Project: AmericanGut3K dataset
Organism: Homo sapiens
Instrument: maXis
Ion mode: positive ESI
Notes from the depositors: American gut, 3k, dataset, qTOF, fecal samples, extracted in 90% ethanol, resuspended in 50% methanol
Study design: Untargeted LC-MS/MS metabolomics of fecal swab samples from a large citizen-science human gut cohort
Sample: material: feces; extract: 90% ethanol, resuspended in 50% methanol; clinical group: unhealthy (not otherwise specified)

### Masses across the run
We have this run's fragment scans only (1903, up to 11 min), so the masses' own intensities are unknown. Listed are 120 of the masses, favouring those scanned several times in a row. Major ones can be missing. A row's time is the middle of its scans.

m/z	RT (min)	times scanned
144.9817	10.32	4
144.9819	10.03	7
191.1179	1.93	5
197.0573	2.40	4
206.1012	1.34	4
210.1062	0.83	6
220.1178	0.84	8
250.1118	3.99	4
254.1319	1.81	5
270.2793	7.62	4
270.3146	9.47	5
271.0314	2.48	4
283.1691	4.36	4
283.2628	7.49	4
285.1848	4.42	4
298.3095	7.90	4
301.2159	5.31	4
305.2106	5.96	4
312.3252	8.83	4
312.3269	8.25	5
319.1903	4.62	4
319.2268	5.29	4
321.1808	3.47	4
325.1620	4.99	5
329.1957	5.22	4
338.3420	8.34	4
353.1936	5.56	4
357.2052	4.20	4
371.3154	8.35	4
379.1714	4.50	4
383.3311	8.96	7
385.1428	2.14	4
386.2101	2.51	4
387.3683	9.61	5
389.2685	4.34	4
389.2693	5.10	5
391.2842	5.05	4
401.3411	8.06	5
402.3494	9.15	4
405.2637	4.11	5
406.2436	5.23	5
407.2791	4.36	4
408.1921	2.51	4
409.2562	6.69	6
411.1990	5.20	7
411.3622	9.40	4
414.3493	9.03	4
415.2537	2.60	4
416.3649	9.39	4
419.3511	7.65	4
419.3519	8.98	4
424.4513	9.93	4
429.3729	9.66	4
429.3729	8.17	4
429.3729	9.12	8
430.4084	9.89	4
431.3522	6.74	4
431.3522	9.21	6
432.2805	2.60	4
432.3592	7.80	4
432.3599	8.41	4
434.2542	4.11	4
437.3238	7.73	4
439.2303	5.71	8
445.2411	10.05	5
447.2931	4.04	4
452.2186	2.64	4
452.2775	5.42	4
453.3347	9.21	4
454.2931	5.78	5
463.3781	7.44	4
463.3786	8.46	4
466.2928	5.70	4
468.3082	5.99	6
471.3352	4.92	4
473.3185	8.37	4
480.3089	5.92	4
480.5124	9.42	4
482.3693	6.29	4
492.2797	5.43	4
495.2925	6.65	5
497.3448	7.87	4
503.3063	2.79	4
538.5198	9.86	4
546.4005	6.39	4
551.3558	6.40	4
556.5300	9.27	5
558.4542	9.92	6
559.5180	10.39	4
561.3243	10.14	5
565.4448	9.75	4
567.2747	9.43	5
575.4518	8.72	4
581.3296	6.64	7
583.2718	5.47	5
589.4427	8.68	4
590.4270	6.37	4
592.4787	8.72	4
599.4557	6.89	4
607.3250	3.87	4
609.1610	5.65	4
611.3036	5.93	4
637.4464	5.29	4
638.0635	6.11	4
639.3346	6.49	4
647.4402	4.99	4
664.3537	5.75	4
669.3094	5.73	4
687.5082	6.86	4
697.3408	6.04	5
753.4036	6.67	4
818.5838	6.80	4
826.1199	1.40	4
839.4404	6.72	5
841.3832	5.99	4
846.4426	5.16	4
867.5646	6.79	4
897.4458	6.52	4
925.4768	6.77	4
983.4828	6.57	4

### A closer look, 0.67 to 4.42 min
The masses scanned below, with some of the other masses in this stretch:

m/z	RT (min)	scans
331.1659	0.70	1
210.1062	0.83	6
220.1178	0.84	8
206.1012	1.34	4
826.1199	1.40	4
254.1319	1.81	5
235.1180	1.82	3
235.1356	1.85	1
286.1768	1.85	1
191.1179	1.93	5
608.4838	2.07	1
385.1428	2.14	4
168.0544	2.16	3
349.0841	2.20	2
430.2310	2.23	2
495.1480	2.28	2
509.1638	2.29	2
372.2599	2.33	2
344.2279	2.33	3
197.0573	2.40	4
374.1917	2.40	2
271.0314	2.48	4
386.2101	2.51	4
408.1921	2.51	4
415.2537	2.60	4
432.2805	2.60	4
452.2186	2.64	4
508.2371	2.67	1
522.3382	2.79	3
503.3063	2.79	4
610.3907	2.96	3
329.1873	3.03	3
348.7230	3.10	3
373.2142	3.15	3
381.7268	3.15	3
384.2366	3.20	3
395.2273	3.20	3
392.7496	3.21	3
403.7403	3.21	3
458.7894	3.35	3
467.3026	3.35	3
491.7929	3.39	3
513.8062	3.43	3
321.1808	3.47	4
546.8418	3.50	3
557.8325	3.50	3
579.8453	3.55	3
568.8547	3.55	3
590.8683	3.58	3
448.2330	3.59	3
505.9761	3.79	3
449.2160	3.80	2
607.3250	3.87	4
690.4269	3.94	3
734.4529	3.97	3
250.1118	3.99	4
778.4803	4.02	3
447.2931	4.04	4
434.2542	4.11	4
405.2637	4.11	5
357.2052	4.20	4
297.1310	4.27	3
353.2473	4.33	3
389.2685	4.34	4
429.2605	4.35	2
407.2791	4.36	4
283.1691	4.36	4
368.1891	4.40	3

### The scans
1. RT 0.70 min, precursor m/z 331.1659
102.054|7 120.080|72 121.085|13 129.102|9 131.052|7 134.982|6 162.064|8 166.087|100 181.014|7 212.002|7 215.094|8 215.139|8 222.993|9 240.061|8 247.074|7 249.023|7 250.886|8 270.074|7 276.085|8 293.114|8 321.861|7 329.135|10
Ion formula probably C18H23N2O4+. Another ion of the same compound would help confirm this.

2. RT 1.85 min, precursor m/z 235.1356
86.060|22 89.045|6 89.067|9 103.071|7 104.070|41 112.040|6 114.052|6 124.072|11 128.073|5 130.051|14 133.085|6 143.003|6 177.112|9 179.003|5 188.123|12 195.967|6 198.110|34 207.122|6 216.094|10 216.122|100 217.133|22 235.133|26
No annotation.

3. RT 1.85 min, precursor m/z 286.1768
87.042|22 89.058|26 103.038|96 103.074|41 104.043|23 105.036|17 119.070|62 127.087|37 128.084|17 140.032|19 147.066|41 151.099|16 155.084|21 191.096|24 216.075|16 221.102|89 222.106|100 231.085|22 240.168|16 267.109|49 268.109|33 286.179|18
Ion formula probably C13H24N3O4+. The call may need more than this one scan.

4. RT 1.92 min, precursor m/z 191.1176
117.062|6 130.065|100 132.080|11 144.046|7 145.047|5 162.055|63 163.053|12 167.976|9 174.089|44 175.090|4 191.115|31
Ion formula C11H15N2O+; adduct and structure open. This scan alone may not settle the call.

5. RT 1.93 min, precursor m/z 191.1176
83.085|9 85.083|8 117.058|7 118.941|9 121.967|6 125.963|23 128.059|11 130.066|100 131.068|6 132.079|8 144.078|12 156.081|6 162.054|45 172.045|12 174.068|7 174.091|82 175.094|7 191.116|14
Ion C11H15N2O+, likely [M+H]+ of C11H14N2O; structure open. Class: Indoles and derivatives.
Assigned peaks: 83.085 C6H11+; 130.066 C9H8N+ (C2H7NO lost); 156.081 C11H10N+ (H2O + NH3 lost); 174.091 C11H12NO+ (NH3 lost); 191.116 precursor
Ranked candidates for C11H14N2O [M+H]+: Tryptophanol, NC(CO)Cc1c[nH]c2ccccc12 (12%); Cc1cc(O)c2c(CCN)c[nH]c2c1 (in silico) (4%); something else (84%)

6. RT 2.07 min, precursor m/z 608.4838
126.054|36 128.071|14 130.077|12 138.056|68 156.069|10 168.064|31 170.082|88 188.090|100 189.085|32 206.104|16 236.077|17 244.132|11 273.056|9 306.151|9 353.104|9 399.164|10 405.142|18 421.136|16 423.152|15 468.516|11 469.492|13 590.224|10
Fragments with one fitting formula: 138.056 C7H8NO2+, 128.071 C6H10NO2+.

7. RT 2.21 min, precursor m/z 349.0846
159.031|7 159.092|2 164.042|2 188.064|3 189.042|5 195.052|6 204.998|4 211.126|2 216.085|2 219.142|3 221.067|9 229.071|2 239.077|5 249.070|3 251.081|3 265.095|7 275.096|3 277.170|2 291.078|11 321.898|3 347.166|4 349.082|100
Formula candidates: C16H17N2O5S+, score 0.31.

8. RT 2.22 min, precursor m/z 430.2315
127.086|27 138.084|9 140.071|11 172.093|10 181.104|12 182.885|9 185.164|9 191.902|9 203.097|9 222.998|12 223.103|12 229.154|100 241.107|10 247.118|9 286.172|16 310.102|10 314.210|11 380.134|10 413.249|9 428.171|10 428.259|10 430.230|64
Fragments with one fitting formula: 140.071 C7H10NO2+.

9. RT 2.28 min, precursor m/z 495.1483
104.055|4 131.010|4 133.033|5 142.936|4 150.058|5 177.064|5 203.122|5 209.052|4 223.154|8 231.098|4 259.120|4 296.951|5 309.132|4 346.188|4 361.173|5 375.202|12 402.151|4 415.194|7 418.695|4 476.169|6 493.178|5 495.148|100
Ion formula probably C19H28KN4O9+. Another ion of the same compound would help confirm this.

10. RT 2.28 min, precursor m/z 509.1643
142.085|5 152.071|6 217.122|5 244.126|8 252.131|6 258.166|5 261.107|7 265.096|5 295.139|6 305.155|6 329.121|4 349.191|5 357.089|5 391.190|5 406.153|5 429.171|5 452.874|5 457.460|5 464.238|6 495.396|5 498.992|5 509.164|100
Ion formula probably C22H30NaO12+. This scan alone may not settle the call.

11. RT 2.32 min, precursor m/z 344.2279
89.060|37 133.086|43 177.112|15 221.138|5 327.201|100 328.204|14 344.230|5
C14H30O8, seen as [M+NH4]+; assigned to heptaethylene glycol, OCCOCCOCCOCCOCCOCCOCCO. Class: Organooxygen compounds.
Assigned peaks: 89.060 C4H9O2+ (piece *CCOCCO); 133.086 C6H13O3+ (piece *CCOCCOCCO); 177.112 C8H17O4+ (piece *CCOCCOCCOCCO); 327.201 C14H31O8+ (NH3 lost); 344.230 precursor
Ranked candidates for C14H30O8 [M+NH4]+: heptaethylene glycol, OCCOCCOCCOCCOCCOCCOCCO (97%); something else (3%)

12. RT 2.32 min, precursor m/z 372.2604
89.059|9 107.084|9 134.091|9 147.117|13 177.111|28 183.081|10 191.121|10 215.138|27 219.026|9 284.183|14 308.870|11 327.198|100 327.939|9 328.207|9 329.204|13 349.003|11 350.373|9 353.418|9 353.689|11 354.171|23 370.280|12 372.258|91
Fragments with one fitting formula: 147.117 C11H15+, 89.059 C4H9O2+.

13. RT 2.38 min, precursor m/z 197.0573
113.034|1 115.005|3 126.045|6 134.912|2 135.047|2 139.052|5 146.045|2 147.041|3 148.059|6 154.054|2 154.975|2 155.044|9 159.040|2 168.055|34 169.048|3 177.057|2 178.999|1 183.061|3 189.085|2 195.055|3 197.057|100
Ion formula probably C11H10NaO2+. Another ion of the same compound would help confirm this.

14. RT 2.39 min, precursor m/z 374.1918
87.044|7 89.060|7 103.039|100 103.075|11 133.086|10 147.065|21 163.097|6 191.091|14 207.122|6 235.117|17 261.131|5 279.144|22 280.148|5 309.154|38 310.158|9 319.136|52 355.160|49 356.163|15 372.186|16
Fragments with one fitting formula: 133.086 C6H13O3+, 103.039 C4H7O3+, 89.060 C4H9O2+, 87.044 C4H7O2+.

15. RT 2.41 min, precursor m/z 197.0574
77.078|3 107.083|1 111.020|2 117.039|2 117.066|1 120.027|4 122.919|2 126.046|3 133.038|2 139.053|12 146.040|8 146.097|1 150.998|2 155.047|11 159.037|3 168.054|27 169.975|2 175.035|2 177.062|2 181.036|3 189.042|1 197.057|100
Ion formula probably C11H10NaO2+. Another ion of the same compound would help confirm this.
Assigned peaks: 126.046 C10H6+•; 155.047 C9H8NaO+ (C2H2O lost); 168.054 C10H9NaO+•; 197.057 precursor

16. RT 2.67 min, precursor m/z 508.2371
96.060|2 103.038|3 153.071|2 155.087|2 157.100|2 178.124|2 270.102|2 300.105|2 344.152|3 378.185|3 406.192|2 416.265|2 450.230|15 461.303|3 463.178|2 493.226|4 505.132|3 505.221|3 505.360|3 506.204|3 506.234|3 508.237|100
Precursor loses C2H7N to 463.178. Fragments with one fitting formula: 103.038 C4H7O3+.

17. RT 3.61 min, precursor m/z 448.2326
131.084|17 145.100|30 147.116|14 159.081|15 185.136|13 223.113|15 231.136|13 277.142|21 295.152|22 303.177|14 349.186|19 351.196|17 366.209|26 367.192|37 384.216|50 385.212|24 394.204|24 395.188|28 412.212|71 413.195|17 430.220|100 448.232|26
Ion C24H34NO7+, likely [M+H]+ of C24H33NO7; structure open.
Assigned peaks: 131.084 C10H11+; 145.100 C11H13+; 147.116 C11H15+; 231.136 C15H19O2+; 277.142 C16H21O4+; 295.152 C16H23O5+; 349.186 C19H27NO5+•; 351.196 C23H27O3+; 367.192 C23H27O4+; 384.216 C23H30NO4+ (CH2O2 + H2O lost); 412.212 C24H30NO5+ (2 H2O lost); 413.195 C24H29O6+ (H2O + NH3 lost); 430.220 C24H32NO6+ (H2O lost); 448.232 precursor

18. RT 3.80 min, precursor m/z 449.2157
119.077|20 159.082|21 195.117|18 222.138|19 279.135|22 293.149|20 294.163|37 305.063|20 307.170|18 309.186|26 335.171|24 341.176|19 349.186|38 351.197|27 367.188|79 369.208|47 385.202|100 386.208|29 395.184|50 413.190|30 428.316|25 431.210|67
Ion formula probably C24H33O8+.

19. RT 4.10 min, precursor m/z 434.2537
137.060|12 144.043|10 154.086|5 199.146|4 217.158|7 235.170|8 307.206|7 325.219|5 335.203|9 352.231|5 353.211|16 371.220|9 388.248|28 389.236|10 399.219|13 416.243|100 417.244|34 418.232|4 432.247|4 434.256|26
Ion formula probably C24H36NO6+.
Assigned peaks: 137.060 C8H9O2+; 144.043 C9H6NO+; 154.086 C8H12NO2+; 217.158 C15H21O+; 235.170 C15H23O2+; 307.206 C22H27O+; 353.211 C23H29O3+; 371.220 C23H31O4+ (CH5NO2 lost); 388.248 C23H34NO4+ (CH2O2 lost); 416.243 C24H34NO5+ (H2O lost); 434.256 precursor

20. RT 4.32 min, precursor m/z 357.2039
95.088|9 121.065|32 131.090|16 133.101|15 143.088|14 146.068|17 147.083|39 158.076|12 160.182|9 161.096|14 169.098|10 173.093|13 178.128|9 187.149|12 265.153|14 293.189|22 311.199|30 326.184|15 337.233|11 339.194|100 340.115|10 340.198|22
Ion C22H29O4+, likely [M+H]+ of C22H28O4; structure open. This scan alone may not settle the call.
Assigned peaks: 121.065 C8H9O+; 133.101 C10H13+; 161.096 C11H13O+; 293.189 C21H25O+ (CH2O2 + H2O lost); 311.199 C21H27O2+ (CH2O2 lost); 339.194 C22H27O3+ (H2O lost)
Ranked candidates for C22H28O4 [M+H]+: CC1CC2C3CCC4=CC(=O)C=CC4(C)C34OC4CC2(C)C1C(=O)CO (31%); something else (69%)

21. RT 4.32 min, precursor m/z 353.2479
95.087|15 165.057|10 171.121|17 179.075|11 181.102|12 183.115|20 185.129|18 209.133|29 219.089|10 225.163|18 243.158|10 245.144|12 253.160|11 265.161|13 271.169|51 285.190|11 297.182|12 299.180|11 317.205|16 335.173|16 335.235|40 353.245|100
Ion formula C24H33O2+; adduct and structure open. This scan alone may not settle the call.

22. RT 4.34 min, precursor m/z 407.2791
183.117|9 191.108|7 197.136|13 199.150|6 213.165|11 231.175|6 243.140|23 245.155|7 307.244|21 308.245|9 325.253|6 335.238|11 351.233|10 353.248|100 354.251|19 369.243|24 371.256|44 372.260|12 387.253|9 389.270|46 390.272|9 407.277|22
[M+H]+ of C24H38O5; best candidate, uncertain: 3-alpha-7-beta-12-keto, CC(CCC(=O)O)C1CCC2C3C(O)CC4CC(O)CCC4(C)C3CC(=O)C12C. Class: Steroids and steroid derivatives.
Assigned peaks: 183.117 C14H15+; 325.253 C23H33O+; 335.238 C24H31O+; 353.248 C24H33O2+ (3 H2O lost); 371.256 C24H35O3+ (2 H2O lost); 389.270 C24H37O4+ (H2O lost); 407.277 precursor
Ranked candidates for C24H38O5 [M+H]+: 3-alpha-7-beta-12-keto, CC(CCC(=O)O)C1CCC2C3C(O)CC4CC(O)CCC4(C)C3CC(=O)C12C (57%); 3alpha,12beta-Dihydroxy-11-oxo-5beta-cholan-24-oic Acid, CC(CCC(=O)O)C1CCC2C3CCC4CC(O)CCC4(C)C3C(=O)C(O)C12C (5%); CC(CCC(=O)O)C1CC(=O)C2C3CCC4CC(O)CCC4(C)C3CC(O)C12C (4%); something else (34%)

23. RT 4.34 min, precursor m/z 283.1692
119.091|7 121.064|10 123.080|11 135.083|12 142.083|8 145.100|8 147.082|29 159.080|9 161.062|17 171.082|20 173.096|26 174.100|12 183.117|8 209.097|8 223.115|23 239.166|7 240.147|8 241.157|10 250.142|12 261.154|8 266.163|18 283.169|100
Ion formula C19H23O2+; adduct and structure open.

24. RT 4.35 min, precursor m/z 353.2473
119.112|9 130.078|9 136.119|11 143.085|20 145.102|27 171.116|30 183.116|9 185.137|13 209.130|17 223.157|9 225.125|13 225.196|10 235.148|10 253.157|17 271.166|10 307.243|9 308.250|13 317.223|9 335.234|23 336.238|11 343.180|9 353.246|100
Ion formula C24H33O2+; adduct and structure open. This scan alone may not settle the call.

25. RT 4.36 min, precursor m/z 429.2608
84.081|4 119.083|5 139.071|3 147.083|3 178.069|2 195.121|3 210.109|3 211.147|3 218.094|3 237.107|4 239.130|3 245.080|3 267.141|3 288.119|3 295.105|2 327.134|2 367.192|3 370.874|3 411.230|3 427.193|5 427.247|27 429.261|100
Elutes with scan 22, and together they fit one molecule, C24H38O5, as [M+H]+ there and [M+Na]+ here. From this scan alone: Fragments with one fitting formula: 84.081 C5H10N+.

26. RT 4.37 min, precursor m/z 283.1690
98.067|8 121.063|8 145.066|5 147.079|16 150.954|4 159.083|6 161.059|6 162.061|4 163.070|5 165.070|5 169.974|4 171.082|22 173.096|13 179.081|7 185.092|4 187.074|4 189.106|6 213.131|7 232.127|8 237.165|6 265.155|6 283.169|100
Ion formula C19H23O2+; adduct and structure open. This scan alone may not settle the call.

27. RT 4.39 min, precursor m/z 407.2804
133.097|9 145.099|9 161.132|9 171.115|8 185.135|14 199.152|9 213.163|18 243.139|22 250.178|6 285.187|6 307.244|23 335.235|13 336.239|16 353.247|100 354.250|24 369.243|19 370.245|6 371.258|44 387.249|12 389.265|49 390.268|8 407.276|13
Ion C24H39O5+, likely [M+H]+ of C24H38O5; structure open. Class: Steroids and steroid derivatives. This scan alone may not settle the call.
Assigned peaks: 161.132 C12H17+; 213.163 C16H21+; 335.235 C24H31O+; 353.247 C24H33O2+ (3 H2O lost); 371.258 C24H35O3+ (2 H2O lost); 389.265 C24H37O4+ (H2O lost); 407.276 precursor
Ranked candidates for C24H38O5 [M+H]+: 3-alpha-7-beta-12-keto, CC(CCC(=O)O)C1CCC2C3C(O)CC4CC(O)CCC4(C)C3CC(=O)C12C (8%); 7-Ketodeoxycholic acid, CC(CCC(=O)O)C1CCC2C3C(=O)CC4CC(O)CCC4(C)C3CC(O)C12C (3%); something else (89%)

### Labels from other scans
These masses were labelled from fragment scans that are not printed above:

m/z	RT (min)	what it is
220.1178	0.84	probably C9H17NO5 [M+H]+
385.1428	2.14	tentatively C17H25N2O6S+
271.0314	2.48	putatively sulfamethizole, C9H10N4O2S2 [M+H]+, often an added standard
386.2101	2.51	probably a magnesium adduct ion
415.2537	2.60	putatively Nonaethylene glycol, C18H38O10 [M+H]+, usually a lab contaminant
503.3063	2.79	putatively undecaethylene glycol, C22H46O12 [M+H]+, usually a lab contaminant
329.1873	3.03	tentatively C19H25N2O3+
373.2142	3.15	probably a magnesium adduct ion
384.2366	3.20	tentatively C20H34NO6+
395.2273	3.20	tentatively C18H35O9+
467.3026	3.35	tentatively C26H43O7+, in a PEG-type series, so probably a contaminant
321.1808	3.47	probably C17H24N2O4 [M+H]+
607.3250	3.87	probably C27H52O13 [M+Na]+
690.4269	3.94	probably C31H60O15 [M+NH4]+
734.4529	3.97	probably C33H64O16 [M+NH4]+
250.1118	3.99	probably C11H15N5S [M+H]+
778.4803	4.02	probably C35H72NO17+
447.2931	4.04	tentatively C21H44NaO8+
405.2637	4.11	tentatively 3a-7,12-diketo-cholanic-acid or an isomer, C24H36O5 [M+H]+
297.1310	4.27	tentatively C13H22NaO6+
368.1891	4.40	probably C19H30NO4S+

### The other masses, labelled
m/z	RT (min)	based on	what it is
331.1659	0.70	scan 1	tentatively C18H23N2O4+
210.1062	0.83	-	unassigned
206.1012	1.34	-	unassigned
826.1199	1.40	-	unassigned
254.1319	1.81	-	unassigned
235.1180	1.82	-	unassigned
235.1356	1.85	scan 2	unassigned
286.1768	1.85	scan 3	tentatively C13H24N3O4+
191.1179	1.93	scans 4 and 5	probably C11H14N2O [M+H]+
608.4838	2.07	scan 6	unassigned
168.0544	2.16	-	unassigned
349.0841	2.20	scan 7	unassigned
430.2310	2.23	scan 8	unassigned
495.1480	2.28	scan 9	tentatively C19H28KN4O9+
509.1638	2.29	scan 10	tentatively C22H30NaO12+
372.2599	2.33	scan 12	unassigned
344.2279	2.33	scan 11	heptaethylene glycol, C14H30O8 [M+NH4]+, usually a lab contaminant
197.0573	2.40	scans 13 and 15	tentatively C11H10NaO2+, in a PEG-type series, so probably a contaminant
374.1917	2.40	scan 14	unassigned
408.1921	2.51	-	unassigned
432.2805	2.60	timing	probably [M+NH4]+ of the molecule that gives 415.2537 (putatively Nonaethylene glycol), usually a lab contaminant
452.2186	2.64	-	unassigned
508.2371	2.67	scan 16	unassigned
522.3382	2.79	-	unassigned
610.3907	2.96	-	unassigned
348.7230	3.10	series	probably an ethoxylated polymer, in a series 44.026 Da apart in neutral mass
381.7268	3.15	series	probably an ethoxylated polymer, in a series 44.026 Da apart in neutral mass
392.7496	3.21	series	probably an ethoxylated polymer, in a series 44.026 Da apart in neutral mass
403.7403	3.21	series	probably an ethoxylated polymer, in a series 44.026 Da apart in neutral mass
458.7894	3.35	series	probably an ethoxylated polymer, in a series 44.026 Da apart in neutral mass
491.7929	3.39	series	probably an ethoxylated polymer, in a series 44.026 Da apart in neutral mass
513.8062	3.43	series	probably an ethoxylated polymer, in a series 44.026 Da apart in neutral mass
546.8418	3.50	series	probably an ethoxylated polymer, in a series 44.026 Da apart in neutral mass
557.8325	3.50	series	probably an ethoxylated polymer, in a series 44.026 Da apart in neutral mass
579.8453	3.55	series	probably an ethoxylated polymer, in a series 44.026 Da apart in neutral mass
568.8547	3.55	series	probably an ethoxylated polymer, in a series 44.026 Da apart in neutral mass
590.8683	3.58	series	probably an ethoxylated polymer, in a series 44.026 Da apart in neutral mass
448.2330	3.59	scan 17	probably C24H33NO7 [M+H]+
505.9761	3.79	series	probably an ethoxylated polymer, in a series 44.026 Da apart in neutral mass
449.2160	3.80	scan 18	tentatively C24H33O8+
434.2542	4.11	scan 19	tentatively C24H36NO6+
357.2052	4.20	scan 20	probably C22H28O4 [M+H]+
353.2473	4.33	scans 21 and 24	probably C24H33O2+
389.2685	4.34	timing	probably [M+H-H2O]+ of the molecule that gives 407.2791 (tentatively 3-alpha-7-beta-12-keto)
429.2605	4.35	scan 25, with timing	probably [M+Na]+ of the molecule that gives 407.2791 (tentatively 3-alpha-7-beta-12-keto)
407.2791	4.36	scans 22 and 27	tentatively 3-alpha-7-beta-12-keto, C24H38O5 [M+H]+
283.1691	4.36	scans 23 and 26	probably C19H23O2+

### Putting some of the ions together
- At 2.60 min, 2 masses probably come from one molecule, putatively Nonaethylene glycol (C18H38O10), usually a lab contaminant: 415.2537 [M+H]+ and 432.2805 [M+NH4]+.
- At 4.36 min, 3 masses probably come from one molecule, tentatively 3-alpha-7-beta-12-keto (C24H38O5): 407.2791 [M+H]+, 429.2605 [M+Na]+ and 389.2685 [M+H-H2O]+.